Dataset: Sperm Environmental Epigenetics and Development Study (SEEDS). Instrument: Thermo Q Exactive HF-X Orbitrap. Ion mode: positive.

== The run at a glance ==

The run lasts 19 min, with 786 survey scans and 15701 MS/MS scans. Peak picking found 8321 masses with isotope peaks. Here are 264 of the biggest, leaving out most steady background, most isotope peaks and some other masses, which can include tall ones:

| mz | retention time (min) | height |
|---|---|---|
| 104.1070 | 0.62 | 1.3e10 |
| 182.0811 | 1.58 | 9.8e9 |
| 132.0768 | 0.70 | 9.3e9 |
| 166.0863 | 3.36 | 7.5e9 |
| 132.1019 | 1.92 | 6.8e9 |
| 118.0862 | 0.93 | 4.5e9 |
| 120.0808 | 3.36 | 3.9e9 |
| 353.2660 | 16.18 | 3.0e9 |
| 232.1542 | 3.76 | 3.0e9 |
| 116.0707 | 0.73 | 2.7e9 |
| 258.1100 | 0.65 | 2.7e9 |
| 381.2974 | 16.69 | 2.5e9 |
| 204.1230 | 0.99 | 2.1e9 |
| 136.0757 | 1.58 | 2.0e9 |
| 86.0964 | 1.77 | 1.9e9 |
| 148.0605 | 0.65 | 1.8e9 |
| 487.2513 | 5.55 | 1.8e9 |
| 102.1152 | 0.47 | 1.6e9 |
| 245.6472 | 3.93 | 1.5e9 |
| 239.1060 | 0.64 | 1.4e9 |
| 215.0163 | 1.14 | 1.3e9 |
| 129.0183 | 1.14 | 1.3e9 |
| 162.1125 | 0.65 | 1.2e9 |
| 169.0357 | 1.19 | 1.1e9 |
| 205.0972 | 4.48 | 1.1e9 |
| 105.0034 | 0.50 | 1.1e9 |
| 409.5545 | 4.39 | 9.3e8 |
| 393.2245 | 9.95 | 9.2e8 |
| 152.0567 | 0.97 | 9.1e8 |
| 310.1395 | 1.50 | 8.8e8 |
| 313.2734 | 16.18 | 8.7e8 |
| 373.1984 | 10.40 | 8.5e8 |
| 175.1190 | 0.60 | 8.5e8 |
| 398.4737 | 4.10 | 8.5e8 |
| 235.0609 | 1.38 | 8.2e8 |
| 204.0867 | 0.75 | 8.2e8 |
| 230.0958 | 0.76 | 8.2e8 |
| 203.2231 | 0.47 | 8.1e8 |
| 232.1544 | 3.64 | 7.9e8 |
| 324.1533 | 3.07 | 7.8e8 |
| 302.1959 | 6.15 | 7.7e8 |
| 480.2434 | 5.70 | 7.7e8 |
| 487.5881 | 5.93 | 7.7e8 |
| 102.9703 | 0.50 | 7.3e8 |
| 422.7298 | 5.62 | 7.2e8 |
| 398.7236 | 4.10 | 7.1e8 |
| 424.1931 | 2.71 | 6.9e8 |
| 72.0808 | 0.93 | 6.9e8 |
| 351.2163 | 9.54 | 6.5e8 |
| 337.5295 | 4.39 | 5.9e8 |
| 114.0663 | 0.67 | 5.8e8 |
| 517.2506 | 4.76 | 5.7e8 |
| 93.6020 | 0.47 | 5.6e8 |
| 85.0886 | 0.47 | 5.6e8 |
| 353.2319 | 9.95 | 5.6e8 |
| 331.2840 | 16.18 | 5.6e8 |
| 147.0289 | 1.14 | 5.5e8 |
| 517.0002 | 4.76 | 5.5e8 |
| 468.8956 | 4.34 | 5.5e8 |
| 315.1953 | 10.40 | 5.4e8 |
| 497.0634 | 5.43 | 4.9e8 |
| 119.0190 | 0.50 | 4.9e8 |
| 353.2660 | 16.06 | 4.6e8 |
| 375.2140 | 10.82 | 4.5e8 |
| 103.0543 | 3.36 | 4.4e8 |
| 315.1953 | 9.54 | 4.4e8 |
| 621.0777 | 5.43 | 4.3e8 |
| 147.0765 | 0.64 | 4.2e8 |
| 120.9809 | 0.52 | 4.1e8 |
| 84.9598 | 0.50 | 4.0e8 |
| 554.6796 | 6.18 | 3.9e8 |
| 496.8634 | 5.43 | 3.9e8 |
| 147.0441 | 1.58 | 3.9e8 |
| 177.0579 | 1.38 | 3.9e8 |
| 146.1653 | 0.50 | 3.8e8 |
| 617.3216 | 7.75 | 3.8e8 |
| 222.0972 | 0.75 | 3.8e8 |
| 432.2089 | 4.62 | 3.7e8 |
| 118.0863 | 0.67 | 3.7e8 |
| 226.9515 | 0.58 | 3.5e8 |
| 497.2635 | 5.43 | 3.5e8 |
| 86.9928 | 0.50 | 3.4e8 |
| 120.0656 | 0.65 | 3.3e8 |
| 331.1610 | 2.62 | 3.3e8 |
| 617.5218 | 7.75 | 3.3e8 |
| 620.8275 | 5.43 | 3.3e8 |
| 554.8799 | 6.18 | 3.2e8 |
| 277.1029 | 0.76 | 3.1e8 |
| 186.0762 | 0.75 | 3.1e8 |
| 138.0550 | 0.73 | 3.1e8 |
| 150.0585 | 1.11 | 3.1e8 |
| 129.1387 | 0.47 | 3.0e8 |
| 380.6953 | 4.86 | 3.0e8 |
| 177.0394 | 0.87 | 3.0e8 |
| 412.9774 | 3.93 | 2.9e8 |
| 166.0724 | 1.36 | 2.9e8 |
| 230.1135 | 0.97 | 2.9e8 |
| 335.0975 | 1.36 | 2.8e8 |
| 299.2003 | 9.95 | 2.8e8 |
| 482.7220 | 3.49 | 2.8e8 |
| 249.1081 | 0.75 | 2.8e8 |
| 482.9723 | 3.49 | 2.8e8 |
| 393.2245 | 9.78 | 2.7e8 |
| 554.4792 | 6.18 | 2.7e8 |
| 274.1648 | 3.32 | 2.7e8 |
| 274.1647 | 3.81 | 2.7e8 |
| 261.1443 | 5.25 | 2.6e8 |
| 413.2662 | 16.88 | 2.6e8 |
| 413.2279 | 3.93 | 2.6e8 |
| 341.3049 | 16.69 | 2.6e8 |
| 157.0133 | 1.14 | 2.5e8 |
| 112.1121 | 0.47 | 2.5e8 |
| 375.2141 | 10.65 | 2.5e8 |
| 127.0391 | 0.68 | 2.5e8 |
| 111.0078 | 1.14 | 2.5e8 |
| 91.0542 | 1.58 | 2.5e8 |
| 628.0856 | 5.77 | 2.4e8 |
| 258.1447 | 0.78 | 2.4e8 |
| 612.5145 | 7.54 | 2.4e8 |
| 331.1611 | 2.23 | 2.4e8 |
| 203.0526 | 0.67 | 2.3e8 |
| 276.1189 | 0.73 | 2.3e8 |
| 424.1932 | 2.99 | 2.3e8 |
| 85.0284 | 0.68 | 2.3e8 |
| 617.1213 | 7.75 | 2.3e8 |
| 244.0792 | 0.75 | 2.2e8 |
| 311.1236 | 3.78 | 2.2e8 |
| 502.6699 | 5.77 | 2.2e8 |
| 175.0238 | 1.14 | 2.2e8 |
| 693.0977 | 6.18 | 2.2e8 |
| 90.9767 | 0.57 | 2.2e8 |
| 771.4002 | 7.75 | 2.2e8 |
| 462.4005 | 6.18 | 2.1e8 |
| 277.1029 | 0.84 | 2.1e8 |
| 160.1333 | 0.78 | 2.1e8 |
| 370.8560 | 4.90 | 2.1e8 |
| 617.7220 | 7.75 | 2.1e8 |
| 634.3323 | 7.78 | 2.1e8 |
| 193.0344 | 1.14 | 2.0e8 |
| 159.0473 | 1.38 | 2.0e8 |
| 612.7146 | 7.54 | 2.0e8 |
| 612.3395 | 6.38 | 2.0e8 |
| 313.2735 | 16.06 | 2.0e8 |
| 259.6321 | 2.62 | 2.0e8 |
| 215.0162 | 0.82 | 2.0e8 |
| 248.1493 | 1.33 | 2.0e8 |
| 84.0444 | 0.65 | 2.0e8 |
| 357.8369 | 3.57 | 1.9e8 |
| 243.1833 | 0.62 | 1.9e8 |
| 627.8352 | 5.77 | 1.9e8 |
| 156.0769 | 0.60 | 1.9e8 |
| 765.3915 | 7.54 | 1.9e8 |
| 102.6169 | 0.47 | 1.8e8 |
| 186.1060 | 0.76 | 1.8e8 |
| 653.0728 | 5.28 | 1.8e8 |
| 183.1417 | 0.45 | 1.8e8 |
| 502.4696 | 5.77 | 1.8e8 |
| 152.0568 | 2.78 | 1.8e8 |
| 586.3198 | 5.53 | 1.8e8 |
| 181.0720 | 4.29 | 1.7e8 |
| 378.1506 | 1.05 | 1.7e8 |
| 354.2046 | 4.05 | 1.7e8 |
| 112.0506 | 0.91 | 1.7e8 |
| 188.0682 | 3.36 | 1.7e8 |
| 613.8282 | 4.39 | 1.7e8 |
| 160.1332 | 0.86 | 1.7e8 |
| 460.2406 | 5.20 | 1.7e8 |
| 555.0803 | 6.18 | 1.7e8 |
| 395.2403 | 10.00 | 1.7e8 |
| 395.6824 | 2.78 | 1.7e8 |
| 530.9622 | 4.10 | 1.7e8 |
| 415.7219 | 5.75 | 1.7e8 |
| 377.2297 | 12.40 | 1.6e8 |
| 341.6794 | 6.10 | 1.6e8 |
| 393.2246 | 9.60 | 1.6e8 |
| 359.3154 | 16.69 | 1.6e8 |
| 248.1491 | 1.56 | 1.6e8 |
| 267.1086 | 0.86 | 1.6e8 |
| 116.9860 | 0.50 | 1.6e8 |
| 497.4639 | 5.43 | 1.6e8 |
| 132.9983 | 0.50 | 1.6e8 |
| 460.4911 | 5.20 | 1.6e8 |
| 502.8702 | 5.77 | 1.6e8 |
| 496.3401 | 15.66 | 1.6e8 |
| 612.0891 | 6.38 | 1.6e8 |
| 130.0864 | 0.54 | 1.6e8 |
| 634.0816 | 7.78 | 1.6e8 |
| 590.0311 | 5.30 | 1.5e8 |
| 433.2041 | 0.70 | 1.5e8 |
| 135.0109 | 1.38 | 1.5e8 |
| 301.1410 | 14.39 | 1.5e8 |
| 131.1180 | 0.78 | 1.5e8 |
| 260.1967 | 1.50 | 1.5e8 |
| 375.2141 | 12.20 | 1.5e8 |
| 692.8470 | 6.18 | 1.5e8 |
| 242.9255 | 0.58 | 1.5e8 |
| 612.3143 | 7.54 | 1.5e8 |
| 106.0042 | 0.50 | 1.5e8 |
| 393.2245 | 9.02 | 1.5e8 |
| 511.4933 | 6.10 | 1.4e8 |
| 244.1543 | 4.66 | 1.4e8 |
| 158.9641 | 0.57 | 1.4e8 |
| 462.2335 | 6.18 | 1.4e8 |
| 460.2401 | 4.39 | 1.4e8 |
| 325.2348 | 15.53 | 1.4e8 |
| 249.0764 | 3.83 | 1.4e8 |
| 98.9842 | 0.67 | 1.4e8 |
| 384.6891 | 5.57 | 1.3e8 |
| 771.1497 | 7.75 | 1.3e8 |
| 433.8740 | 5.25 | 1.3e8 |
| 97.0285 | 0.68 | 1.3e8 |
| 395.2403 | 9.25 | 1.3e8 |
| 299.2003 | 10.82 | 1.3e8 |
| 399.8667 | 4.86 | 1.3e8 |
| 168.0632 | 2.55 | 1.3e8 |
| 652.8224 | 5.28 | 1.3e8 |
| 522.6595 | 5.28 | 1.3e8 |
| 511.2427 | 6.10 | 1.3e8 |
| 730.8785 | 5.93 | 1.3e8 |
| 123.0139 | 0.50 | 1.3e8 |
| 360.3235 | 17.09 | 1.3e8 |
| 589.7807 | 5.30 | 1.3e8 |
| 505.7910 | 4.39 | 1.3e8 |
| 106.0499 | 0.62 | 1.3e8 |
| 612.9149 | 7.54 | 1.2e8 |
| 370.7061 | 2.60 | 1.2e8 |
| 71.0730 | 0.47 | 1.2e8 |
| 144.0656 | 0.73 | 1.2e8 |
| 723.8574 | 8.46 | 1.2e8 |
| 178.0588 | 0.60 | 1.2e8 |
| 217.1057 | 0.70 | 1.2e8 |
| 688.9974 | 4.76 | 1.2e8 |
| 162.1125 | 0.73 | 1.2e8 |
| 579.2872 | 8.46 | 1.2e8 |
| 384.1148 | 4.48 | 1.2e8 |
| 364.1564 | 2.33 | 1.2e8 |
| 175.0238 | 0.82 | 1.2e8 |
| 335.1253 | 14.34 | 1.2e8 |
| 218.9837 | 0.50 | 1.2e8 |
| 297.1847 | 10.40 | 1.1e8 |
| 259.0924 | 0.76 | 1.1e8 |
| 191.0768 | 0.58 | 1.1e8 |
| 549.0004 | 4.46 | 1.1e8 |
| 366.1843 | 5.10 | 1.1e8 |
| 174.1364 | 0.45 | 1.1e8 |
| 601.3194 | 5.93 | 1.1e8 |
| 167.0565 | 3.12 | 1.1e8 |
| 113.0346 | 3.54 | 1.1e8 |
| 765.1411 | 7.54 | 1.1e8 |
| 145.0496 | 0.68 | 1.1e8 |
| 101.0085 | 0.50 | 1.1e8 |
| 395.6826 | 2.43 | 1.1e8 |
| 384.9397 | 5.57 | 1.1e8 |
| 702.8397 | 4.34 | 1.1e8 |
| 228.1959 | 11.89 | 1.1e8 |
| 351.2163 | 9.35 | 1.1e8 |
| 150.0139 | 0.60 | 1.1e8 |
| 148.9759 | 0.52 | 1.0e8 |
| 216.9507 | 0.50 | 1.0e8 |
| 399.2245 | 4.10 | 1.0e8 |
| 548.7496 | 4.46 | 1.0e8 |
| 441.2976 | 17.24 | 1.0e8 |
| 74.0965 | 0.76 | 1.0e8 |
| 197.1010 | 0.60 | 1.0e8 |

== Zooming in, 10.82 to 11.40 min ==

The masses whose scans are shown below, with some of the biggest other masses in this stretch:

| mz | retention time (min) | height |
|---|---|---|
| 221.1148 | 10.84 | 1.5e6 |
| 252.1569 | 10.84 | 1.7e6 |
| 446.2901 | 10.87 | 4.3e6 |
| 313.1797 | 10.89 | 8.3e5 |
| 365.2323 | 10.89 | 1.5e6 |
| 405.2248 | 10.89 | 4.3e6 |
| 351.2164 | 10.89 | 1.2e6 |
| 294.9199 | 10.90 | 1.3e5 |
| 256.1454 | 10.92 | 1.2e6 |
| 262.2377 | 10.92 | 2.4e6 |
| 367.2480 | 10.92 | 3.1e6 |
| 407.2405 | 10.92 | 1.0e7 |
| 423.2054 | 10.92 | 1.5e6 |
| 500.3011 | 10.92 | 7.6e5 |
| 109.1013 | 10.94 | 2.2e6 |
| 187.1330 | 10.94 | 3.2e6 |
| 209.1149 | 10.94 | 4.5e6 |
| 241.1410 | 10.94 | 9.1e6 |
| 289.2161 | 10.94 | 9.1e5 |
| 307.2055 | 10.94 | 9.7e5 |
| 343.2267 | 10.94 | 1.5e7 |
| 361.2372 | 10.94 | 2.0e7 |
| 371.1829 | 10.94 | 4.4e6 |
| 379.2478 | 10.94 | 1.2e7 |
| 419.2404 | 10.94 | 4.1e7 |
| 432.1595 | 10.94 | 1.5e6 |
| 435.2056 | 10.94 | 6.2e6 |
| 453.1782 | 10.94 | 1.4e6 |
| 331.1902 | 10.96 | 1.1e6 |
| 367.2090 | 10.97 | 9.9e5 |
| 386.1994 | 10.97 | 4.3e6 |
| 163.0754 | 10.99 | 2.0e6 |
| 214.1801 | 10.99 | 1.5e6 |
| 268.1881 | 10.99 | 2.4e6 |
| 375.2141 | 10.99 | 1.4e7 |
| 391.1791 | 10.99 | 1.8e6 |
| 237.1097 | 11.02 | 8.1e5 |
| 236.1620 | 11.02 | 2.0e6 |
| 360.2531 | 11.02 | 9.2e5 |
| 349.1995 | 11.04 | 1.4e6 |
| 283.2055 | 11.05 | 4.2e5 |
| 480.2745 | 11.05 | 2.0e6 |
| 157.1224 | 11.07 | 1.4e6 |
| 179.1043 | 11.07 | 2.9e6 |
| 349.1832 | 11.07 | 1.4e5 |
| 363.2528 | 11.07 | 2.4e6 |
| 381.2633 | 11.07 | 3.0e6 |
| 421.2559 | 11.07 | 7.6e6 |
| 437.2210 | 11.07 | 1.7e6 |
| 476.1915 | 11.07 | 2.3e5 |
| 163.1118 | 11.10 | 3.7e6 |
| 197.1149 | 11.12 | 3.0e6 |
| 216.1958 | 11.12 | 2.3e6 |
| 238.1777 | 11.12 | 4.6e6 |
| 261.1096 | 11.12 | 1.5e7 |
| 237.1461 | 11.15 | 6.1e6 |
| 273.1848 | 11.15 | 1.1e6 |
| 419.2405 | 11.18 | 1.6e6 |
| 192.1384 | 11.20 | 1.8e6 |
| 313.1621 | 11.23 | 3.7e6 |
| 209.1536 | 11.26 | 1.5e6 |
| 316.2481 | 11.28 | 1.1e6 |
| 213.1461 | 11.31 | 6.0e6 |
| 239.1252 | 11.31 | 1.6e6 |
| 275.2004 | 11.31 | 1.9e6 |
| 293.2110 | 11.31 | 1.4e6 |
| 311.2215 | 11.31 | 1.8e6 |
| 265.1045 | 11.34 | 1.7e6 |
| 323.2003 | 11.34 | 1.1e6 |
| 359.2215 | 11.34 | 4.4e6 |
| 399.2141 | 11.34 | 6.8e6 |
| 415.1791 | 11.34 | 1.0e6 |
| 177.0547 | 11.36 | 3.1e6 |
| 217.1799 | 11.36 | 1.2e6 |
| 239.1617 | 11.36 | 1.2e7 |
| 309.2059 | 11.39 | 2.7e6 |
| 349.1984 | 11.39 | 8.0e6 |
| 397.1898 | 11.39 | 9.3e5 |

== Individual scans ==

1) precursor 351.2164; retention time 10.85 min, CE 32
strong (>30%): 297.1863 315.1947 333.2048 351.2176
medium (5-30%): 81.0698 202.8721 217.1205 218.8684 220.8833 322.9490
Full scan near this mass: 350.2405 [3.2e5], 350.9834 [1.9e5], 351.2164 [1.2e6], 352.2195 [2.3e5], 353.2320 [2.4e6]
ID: C20H31O5+; most likely C20H30O5 as [M+H]+. No structure assigned.

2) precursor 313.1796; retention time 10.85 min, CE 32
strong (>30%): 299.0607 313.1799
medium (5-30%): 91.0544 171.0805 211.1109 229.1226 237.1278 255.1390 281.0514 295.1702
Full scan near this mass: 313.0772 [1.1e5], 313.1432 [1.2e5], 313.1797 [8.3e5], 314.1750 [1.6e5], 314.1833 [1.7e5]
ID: Mass differences fit H2O to 295.1702. Low-mass fragments fit 91.0544 C7H7+. Possible markers: 91.0544 (benzyl or tropylium). No confident formula. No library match.

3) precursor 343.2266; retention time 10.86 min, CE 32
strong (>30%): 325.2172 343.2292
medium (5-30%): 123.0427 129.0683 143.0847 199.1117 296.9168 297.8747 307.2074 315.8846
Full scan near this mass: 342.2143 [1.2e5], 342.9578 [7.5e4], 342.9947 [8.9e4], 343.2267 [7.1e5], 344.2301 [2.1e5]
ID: Mass differences fit H2O to 325.2172. No confident formula. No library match.

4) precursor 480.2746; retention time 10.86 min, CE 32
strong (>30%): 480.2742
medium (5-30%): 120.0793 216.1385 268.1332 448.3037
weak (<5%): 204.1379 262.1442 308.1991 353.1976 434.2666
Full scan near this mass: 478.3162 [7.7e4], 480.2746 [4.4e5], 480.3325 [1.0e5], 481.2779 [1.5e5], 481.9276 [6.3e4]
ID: C29H38NO5+; most likely C29H37NO5 as [M+H]+. No structure assigned. (p = 0.76).
Annotated peaks:
- 204.1379 C13H18NO+
- 216.1385 C14H18NO+
- 262.1442 C15H20NO3+
- 268.1332 C17H18NO2+
- 308.1991 C18H28O4+•
- 353.1976 C22H27NO3+•
- 480.2742 precursor

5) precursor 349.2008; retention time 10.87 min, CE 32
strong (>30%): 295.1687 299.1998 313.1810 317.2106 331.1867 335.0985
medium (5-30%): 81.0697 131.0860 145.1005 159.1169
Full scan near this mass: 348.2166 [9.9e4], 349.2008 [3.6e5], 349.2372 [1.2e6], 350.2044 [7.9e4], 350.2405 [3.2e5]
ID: Composition C20H29O5+; not identified further. This scan alone may not settle the call. The spectrum may be mixed.

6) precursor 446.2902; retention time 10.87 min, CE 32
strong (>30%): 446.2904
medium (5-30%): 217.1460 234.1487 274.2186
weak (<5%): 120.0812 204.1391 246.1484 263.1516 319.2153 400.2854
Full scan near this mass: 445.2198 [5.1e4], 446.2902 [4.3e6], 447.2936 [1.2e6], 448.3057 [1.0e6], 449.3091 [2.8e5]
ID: Composition C26H40NO5+; not identified further. (p = 0.91).
Annotated peaks:
- 120.0812 C8H10N+
- 204.1391 C13H18NO+
- 217.1460 C14H19NO+•
- 234.1487 C14H20NO2+
- 246.1484 C15H20NO2+
- 263.1516 C15H21NO3+•
- 319.2153 C19H29NO3+•
- 400.2854 C25H38NO3+ (CH2O2 lost)
- 446.2904 precursor

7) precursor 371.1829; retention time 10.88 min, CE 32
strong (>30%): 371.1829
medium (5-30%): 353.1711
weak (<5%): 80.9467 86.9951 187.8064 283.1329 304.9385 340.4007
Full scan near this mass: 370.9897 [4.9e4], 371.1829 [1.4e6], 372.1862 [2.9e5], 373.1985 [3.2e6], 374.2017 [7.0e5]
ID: Ion formula probably C20H28NaO5+. This scan alone may not settle the call.

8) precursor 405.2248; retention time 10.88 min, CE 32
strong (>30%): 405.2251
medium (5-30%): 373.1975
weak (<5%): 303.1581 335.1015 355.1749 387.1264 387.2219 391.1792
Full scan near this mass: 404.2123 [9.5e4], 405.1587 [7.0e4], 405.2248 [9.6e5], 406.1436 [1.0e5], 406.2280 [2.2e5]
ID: C21H34NaO6+; most likely C21H34O6 as [M+Na]+. No structure assigned.

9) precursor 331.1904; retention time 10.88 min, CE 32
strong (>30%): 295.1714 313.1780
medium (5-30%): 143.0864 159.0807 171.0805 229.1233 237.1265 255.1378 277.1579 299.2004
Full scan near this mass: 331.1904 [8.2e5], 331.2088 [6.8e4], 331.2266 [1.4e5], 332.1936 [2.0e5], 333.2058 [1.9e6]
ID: Composition C20H27O4+; not identified further. (p = 0.94).
Annotated peaks:
- 143.0864 C11H11+
- 159.0807 C11H11O+
- 171.0805 C12H11O+
- 229.1233 C15H17O2+
- 255.1378 C17H19O2+ (C3H8O2 lost)
- 277.1579 C20H21O+ (3 H2O lost)

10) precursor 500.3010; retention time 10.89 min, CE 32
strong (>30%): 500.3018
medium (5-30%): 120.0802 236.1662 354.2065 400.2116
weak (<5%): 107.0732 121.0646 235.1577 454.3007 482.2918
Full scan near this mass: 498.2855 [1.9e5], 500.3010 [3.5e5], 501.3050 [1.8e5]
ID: C29H42NO6+; most likely C29H41NO6 as [M+H]+. No structure assigned. (p = 0.81).
Annotated peaks:
- 107.0732 C7H9N+•
- 120.0802 C8H10N+
- 121.0646 C8H9O+
- 235.1577 C14H21NO2+•
- 354.2065 C22H28NO3+
- 400.2116 C23H30NO5+
- 482.2918 C29H40NO5+ (H2O lost)
- 500.3018 precursor

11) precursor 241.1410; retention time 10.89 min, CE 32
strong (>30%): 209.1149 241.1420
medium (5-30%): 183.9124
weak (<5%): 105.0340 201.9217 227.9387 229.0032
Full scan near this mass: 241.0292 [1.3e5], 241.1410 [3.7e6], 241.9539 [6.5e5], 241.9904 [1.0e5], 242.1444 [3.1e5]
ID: Ion formula probably C11H22NaO4+. This scan alone may not settle the call. (p = 0.79).
Annotated peaks:
- 209.1149 C10H18NaO3+ (CH4O lost)
- 241.1420 precursor

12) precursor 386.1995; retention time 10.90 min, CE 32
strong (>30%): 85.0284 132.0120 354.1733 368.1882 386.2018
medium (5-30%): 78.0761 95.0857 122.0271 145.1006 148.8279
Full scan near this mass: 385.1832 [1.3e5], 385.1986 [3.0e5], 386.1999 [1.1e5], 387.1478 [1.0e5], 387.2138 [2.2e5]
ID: Mass differences fit H2O to 368.1882, CH4O to 354.1733. Low-mass fragments fit 95.0857 C7H11+, 85.0284 C4H5O2+. No confident formula. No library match.

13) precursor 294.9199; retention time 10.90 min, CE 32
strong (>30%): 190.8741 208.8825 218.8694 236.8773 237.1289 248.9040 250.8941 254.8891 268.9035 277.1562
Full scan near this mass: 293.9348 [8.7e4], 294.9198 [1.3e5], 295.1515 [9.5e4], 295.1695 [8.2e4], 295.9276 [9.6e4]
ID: Reads as inorganic or metal-containing ion. (p = 0.80) The spectrum may be mixed.

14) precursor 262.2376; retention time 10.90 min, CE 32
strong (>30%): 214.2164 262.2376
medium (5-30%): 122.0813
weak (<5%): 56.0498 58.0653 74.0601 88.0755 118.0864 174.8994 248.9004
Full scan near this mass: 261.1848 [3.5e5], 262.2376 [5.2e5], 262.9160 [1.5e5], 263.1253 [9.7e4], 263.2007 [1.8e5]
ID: Composition C14H32NO3+; not identified further. (p = 0.98).
Annotated peaks:
- 56.0498 C3H6N+
- 58.0653 C3H8N+
- 74.0601 C3H8NO+
- 88.0755 C4H10NO+
- 118.0864 C5H12NO2+
- 122.0813 C4H12NO3+
- 214.2164 C13H28NO+ (CH4O2 lost)
- 262.2376 precursor

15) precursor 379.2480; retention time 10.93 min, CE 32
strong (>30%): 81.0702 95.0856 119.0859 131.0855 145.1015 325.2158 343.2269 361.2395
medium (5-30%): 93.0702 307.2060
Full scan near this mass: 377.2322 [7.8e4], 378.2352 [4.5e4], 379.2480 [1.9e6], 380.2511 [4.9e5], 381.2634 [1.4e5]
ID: Composition C22H35O5+; not identified further. (p = 0.99).
Annotated peaks:
- 81.0702 C6H9+
- 93.0702 C7H9+
- 95.0856 C7H11+
- 119.0859 C9H11+
- 131.0855 C10H11+
- 145.1015 C11H13+
- 307.2060 C22H27O+
- 325.2158 C22H29O2+ (3 H2O lost)
- 343.2269 C22H31O3+ (2 H2O lost)

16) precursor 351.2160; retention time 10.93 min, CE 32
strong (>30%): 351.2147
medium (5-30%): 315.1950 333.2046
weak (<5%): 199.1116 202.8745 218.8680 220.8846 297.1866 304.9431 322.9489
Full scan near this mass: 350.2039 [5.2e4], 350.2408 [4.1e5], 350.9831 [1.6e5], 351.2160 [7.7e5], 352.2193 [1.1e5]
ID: Mass differences fit H2O to 333.2046, 2 H2O to 315.1950. No confident formula. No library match.

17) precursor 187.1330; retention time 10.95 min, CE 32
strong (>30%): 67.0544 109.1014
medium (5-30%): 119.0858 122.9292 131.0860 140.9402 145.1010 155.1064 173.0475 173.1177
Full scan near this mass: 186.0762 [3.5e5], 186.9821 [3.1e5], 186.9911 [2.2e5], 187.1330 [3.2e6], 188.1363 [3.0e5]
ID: C10H19O3+; most likely C10H18O3 as [M+H]+. No structure assigned. (p = 0.95).
Possible structures for C10H18O3 [M+H]+ (probability):
- Methyl 9-oxononanoate, COC(=O)CCCCCCCC=O, p=17%
- other, p=83%
Annotated peaks:
- 67.0544 C5H7+
- 109.1014 C8H13+ (C2H6O3 lost)
- 119.0858 C9H11+
- 155.1064 C9H15O2+ (CH4O lost)
- 173.1177 C9H17O3+ (CH2 lost)

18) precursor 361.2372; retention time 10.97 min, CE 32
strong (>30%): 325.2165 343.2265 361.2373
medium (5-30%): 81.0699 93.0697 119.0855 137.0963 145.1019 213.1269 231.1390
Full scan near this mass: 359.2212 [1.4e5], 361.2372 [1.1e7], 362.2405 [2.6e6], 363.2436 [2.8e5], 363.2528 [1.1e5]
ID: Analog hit: Prostaglandin A1 | CCCCCC(O)C=CC1C=CC(=O)C1CCCCCCC(=O)O | [M+H-H2O]+ | delta +42.0106 | +C2H2O. Ion formula C22H33O4+. The link is tentative.
Annotated peaks:
- 81.0699 C6H9+
- 93.0697 C7H9+
- 119.0855 C9H11+
- 137.0963 C9H13O+
- 145.1019 C11H13+
- 213.1269 C15H17O+
- 231.1390 C15H19O2+
- 325.2165 C22H29O2+ (2 H2O lost)
- 343.2265 C22H31O3+ (H2O lost)
- 361.2373 precursor

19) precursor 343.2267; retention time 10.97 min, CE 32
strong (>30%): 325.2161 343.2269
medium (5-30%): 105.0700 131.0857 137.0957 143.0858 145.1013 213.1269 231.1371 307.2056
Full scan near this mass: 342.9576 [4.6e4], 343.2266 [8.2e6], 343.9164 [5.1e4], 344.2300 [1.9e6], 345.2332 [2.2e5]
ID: Appears at about the same time as scan 15, whose fragments include this mass, so it may be a piece formed before the scan. Going by this scan only: Composition C22H31O3+; not identified further. (p = 1.00).
Annotated peaks:
- 105.0700 C8H9+
- 131.0857 C10H11+
- 137.0957 C9H13O+
- 143.0858 C11H11+
- 145.1013 C11H13+
- 213.1269 C15H17O+
- 307.2056 C22H27O+ (2 H2O lost)
- 325.2161 C22H29O2+ (H2O lost)
- 343.2269 precursor

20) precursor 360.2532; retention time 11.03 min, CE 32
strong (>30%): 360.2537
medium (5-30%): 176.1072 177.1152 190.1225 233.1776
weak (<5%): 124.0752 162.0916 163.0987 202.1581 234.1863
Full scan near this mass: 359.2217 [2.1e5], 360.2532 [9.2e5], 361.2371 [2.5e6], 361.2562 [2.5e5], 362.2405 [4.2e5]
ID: Composition C22H34NO3+; not identified further. (p = 0.90).
Annotated peaks:
- 124.0752 C7H10NO+
- 162.0916 C10H12NO+
- 163.0987 C10H13NO+•
- 176.1072 C11H14NO+
- 177.1152 C11H15NO+•
- 190.1225 C12H16NO+
- 233.1776 C15H23NO+•
- 234.1863 C15H24NO+
- 360.2537 precursor

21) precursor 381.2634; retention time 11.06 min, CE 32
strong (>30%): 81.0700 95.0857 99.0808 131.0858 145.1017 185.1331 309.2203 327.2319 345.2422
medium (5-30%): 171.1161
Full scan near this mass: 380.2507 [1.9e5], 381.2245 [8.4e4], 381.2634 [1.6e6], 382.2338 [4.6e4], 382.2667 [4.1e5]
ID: Composition C22H37O5+; not identified further. (p = 1.00).
Annotated peaks:
- 81.0700 C6H9+
- 95.0857 C7H11+
- 99.0808 C6H11O+
- 131.0858 C10H11+
- 145.1017 C11H13+
- 171.1161 C13H15+
- 185.1331 C14H17+
- 327.2319 C22H31O2+ (3 H2O lost)
- 345.2422 C22H33O3+ (2 H2O lost)

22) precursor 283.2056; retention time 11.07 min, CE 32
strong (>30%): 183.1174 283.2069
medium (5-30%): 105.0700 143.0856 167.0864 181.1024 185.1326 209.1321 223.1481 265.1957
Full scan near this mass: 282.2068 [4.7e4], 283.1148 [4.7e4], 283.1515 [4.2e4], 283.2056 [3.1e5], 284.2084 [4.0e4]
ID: Composition C20H27O+; not identified further. (p = 0.99).
Annotated peaks:
- 105.0700 C8H9+
- 143.0856 C11H11+
- 167.0864 C13H11+
- 183.1174 C14H15+
- 185.1326 C14H17+ (C6H10O lost)
- 209.1321 C16H17+ (C4H10O lost)
- 223.1481 C17H19+ (C3H8O lost)
- 265.1957 C20H25+ (H2O lost)
- 283.2069 precursor

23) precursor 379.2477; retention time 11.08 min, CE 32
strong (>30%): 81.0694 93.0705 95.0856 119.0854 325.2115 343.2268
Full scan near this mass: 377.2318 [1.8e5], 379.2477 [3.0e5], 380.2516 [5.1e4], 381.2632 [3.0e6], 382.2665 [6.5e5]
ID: Composition C22H35O5+; not identified further. (p = 1.00).
Annotated peaks:
- 81.0694 C6H9+
- 93.0705 C7H9+
- 95.0856 C7H11+
- 119.0854 C9H11+
- 343.2268 C22H31O3+ (2 H2O lost)

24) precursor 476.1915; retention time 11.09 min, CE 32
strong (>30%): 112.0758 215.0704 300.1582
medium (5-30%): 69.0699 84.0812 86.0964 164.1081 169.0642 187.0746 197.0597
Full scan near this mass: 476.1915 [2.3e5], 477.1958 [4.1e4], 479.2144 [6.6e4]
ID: C24H30NO9+; most likely C24H29NO9 as [M+H]+. No structure assigned. (p = 0.85).
Annotated peaks:
- 69.0699 C5H9+
- 84.0812 C5H10N+
- 86.0964 C5H12N+
- 112.0758 C6H10NO+
- 169.0642 C12H9O+
- 187.0746 C12H11O2+
- 197.0597 C13H9O2+
- 215.0704 C13H11O3+

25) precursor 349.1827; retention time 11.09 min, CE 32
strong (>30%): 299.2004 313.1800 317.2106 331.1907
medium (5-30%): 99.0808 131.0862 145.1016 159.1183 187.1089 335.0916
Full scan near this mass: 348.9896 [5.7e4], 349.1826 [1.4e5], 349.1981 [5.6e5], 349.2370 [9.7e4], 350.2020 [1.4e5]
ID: Low-mass fragments fit 145.1016 C11H13+, 131.0862 C10H11+, 99.0808 C6H11O+. No confident formula. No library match. The spectrum may be mixed.

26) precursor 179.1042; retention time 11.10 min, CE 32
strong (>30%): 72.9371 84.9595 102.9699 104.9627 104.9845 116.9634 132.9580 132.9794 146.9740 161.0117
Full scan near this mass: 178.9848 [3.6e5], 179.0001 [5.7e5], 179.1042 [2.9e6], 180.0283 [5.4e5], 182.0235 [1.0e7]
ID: Ion formula probably C9H16NaO2+. This ion alone may not settle the call. Some main peaks are unassigned, so the spectrum may be mixed.

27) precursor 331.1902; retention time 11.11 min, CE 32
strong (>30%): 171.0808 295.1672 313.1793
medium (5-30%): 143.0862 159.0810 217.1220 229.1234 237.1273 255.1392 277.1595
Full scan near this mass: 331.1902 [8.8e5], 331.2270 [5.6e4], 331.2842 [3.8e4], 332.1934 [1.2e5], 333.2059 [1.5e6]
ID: Composition C20H27O4+; not identified further. (p = 1.00).
Annotated peaks:
- 143.0862 C11H11+
- 159.0810 C11H11O+
- 171.0808 C12H11O+
- 217.1220 C14H17O2+
- 229.1234 C15H17O2+
- 237.1273 C17H17O+
- 277.1595 C20H21O+ (3 H2O lost)
- 313.1793 C20H25O3+ (H2O lost)

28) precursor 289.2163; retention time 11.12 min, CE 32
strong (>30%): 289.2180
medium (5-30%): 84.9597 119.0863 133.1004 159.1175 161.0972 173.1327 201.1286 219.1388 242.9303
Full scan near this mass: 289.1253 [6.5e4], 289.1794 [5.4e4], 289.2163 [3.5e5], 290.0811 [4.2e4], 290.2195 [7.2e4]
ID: Composition C19H29O2+; not identified further. (p = 1.00).
Annotated peaks:
- 119.0863 C9H11+
- 133.1004 C10H13+
- 159.1175 C12H15+
- 161.0972 C11H13O+
- 173.1327 C13H17+
- 219.1388 C14H19O2+ (C5H10 lost)
- 289.2180 precursor

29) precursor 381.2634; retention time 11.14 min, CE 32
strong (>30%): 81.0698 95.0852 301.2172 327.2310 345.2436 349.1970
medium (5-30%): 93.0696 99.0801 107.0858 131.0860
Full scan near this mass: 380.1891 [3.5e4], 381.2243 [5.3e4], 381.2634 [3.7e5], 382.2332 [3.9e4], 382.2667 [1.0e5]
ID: Composition C22H37O5+; not identified further. (p = 1.00).
Annotated peaks:
- 81.0698 C6H9+
- 93.0696 C7H9+
- 95.0852 C7H11+
- 99.0801 C6H11O+
- 107.0858 C8H11+
- 131.0860 C10H11+
- 301.2172 C20H29O2+
- 327.2310 C22H31O2+ (3 H2O lost)
- 345.2436 C22H33O3+ (2 H2O lost)

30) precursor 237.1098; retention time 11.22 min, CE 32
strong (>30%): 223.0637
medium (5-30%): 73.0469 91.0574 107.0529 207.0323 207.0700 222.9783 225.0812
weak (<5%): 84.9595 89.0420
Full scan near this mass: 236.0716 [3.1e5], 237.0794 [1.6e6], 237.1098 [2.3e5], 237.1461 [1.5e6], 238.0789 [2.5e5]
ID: Reads as siloxane background ion. (p = 0.95) The spectrum may be mixed.

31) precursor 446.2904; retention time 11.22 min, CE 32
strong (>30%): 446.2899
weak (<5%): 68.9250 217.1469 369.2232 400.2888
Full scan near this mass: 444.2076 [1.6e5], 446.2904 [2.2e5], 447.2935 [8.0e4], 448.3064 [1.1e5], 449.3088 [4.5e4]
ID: Ion formula probably C26H40NO5+.

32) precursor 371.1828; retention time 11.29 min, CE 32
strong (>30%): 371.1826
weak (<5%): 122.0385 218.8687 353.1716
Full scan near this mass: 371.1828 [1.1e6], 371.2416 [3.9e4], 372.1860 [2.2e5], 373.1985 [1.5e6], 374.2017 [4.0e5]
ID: Composition C20H28NaO5+; not identified further. (p = 0.90).
Annotated peaks:
- 353.1716 C20H26NaO4+ (H2O lost)
- 371.1826 precursor

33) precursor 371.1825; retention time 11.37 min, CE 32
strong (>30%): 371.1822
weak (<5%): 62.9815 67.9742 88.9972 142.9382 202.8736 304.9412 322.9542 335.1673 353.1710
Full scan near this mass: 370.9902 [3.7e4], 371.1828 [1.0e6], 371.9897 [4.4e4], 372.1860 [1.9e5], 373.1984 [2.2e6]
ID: Ion formula probably C20H28NaO5+. This scan alone may not settle the call.

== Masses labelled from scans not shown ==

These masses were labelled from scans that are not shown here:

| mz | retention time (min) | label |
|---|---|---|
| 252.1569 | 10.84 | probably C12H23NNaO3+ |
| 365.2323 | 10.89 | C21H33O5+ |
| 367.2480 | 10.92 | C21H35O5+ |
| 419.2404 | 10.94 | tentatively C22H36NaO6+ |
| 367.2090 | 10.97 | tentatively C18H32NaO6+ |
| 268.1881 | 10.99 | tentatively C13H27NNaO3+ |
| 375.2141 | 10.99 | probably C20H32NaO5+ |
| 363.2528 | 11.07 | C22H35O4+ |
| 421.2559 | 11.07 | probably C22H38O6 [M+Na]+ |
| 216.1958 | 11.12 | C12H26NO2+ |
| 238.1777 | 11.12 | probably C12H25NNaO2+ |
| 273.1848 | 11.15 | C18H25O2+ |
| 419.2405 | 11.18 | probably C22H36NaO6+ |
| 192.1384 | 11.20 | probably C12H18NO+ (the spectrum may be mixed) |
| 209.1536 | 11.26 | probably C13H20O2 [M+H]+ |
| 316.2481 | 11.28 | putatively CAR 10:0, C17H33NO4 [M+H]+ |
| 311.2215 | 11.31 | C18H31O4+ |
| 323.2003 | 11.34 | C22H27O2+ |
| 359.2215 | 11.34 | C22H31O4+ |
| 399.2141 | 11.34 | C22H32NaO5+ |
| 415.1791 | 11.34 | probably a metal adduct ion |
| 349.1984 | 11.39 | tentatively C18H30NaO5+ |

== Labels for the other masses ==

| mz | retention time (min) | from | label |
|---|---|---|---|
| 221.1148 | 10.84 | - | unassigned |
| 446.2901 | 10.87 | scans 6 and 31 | C26H40NO5+ |
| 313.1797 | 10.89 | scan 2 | unassigned |
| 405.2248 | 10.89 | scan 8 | probably C21H34O6 [M+Na]+ |
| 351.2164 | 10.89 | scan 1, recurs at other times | probably C20H30O5 [M+H]+ (perhaps background, or a peak's tail) |
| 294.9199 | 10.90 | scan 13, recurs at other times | probably an inorganic or metal-containing ion (perhaps background, or a peak's tail) |
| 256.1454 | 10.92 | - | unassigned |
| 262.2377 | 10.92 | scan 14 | C14H32NO3+ |
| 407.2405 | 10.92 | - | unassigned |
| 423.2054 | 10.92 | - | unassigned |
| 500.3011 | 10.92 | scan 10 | probably C29H41NO6 [M+H]+ |
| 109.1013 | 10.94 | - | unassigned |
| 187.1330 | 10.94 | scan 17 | probably C10H18O3 [M+H]+ |
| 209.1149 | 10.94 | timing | probably [M+Na]+ of the molecule that gives 187.1330 (C10H18O3) |
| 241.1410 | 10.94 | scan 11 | tentatively C11H22NaO4+ |
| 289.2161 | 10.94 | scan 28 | C19H29O2+ |
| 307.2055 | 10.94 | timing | probably an in-source fragment of the molecule that gives 379.2478 (C22H35O5+) |
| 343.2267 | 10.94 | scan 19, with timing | C22H31O3+, probably an in-source fragment of the molecule that gives 379.2478 (C22H35O5+) |
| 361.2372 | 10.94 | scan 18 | C22H33O4+ |
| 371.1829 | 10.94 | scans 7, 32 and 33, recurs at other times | tentatively C20H28NaO5+ (perhaps background, or a peak's tail) |
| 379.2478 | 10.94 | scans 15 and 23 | C22H35O5+ |
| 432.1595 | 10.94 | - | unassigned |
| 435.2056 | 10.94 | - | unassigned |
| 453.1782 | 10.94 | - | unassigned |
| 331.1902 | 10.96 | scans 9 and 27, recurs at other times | C20H27O4+ (perhaps background, or a peak's tail) |
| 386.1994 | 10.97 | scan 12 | unassigned |
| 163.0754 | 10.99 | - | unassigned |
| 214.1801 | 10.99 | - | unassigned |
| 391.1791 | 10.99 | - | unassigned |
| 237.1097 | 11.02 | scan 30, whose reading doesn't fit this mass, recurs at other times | unassigned (perhaps background, or a peak's tail) |
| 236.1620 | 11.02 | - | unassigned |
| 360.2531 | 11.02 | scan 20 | C22H34NO3+ |
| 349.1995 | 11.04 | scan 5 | probably C20H29O5+ (the spectrum may be mixed) |
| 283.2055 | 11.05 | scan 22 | C20H27O+ |
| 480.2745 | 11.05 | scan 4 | probably C29H37NO5 [M+H]+ |
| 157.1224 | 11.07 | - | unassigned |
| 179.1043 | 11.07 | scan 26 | tentatively C9H16NaO2+ (the spectrum may be mixed) |
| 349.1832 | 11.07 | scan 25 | unassigned |
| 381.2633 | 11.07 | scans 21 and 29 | C22H37O5+ |
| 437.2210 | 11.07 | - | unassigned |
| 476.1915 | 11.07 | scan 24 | probably C24H29NO9 [M+H]+ |
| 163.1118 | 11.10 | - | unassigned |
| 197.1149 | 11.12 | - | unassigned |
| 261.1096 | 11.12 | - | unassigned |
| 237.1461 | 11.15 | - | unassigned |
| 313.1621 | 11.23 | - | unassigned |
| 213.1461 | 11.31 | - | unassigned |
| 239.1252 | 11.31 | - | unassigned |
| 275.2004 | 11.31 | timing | probably [M+H-2H2O]+ of the molecule that gives 311.2215 (C18H30O4) |
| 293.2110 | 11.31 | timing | probably [M+H-H2O]+ of the molecule that gives 311.2215 (C18H30O4) |
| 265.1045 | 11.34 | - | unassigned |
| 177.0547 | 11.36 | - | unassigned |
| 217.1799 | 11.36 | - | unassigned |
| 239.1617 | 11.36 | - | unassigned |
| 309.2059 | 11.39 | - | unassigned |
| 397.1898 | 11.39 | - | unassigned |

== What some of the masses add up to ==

- At 10.94 min, 2 masses probably come from one molecule, C10H18O3: 187.1330 [M+H]+ and 209.1149 [M+Na]+.
- At 11.31 min, 3 masses probably come from one molecule, C18H30O4: 311.2215 [M+H]+, 293.2110 [M+H-H2O]+ and 275.2004 [M+H-2H2O]+.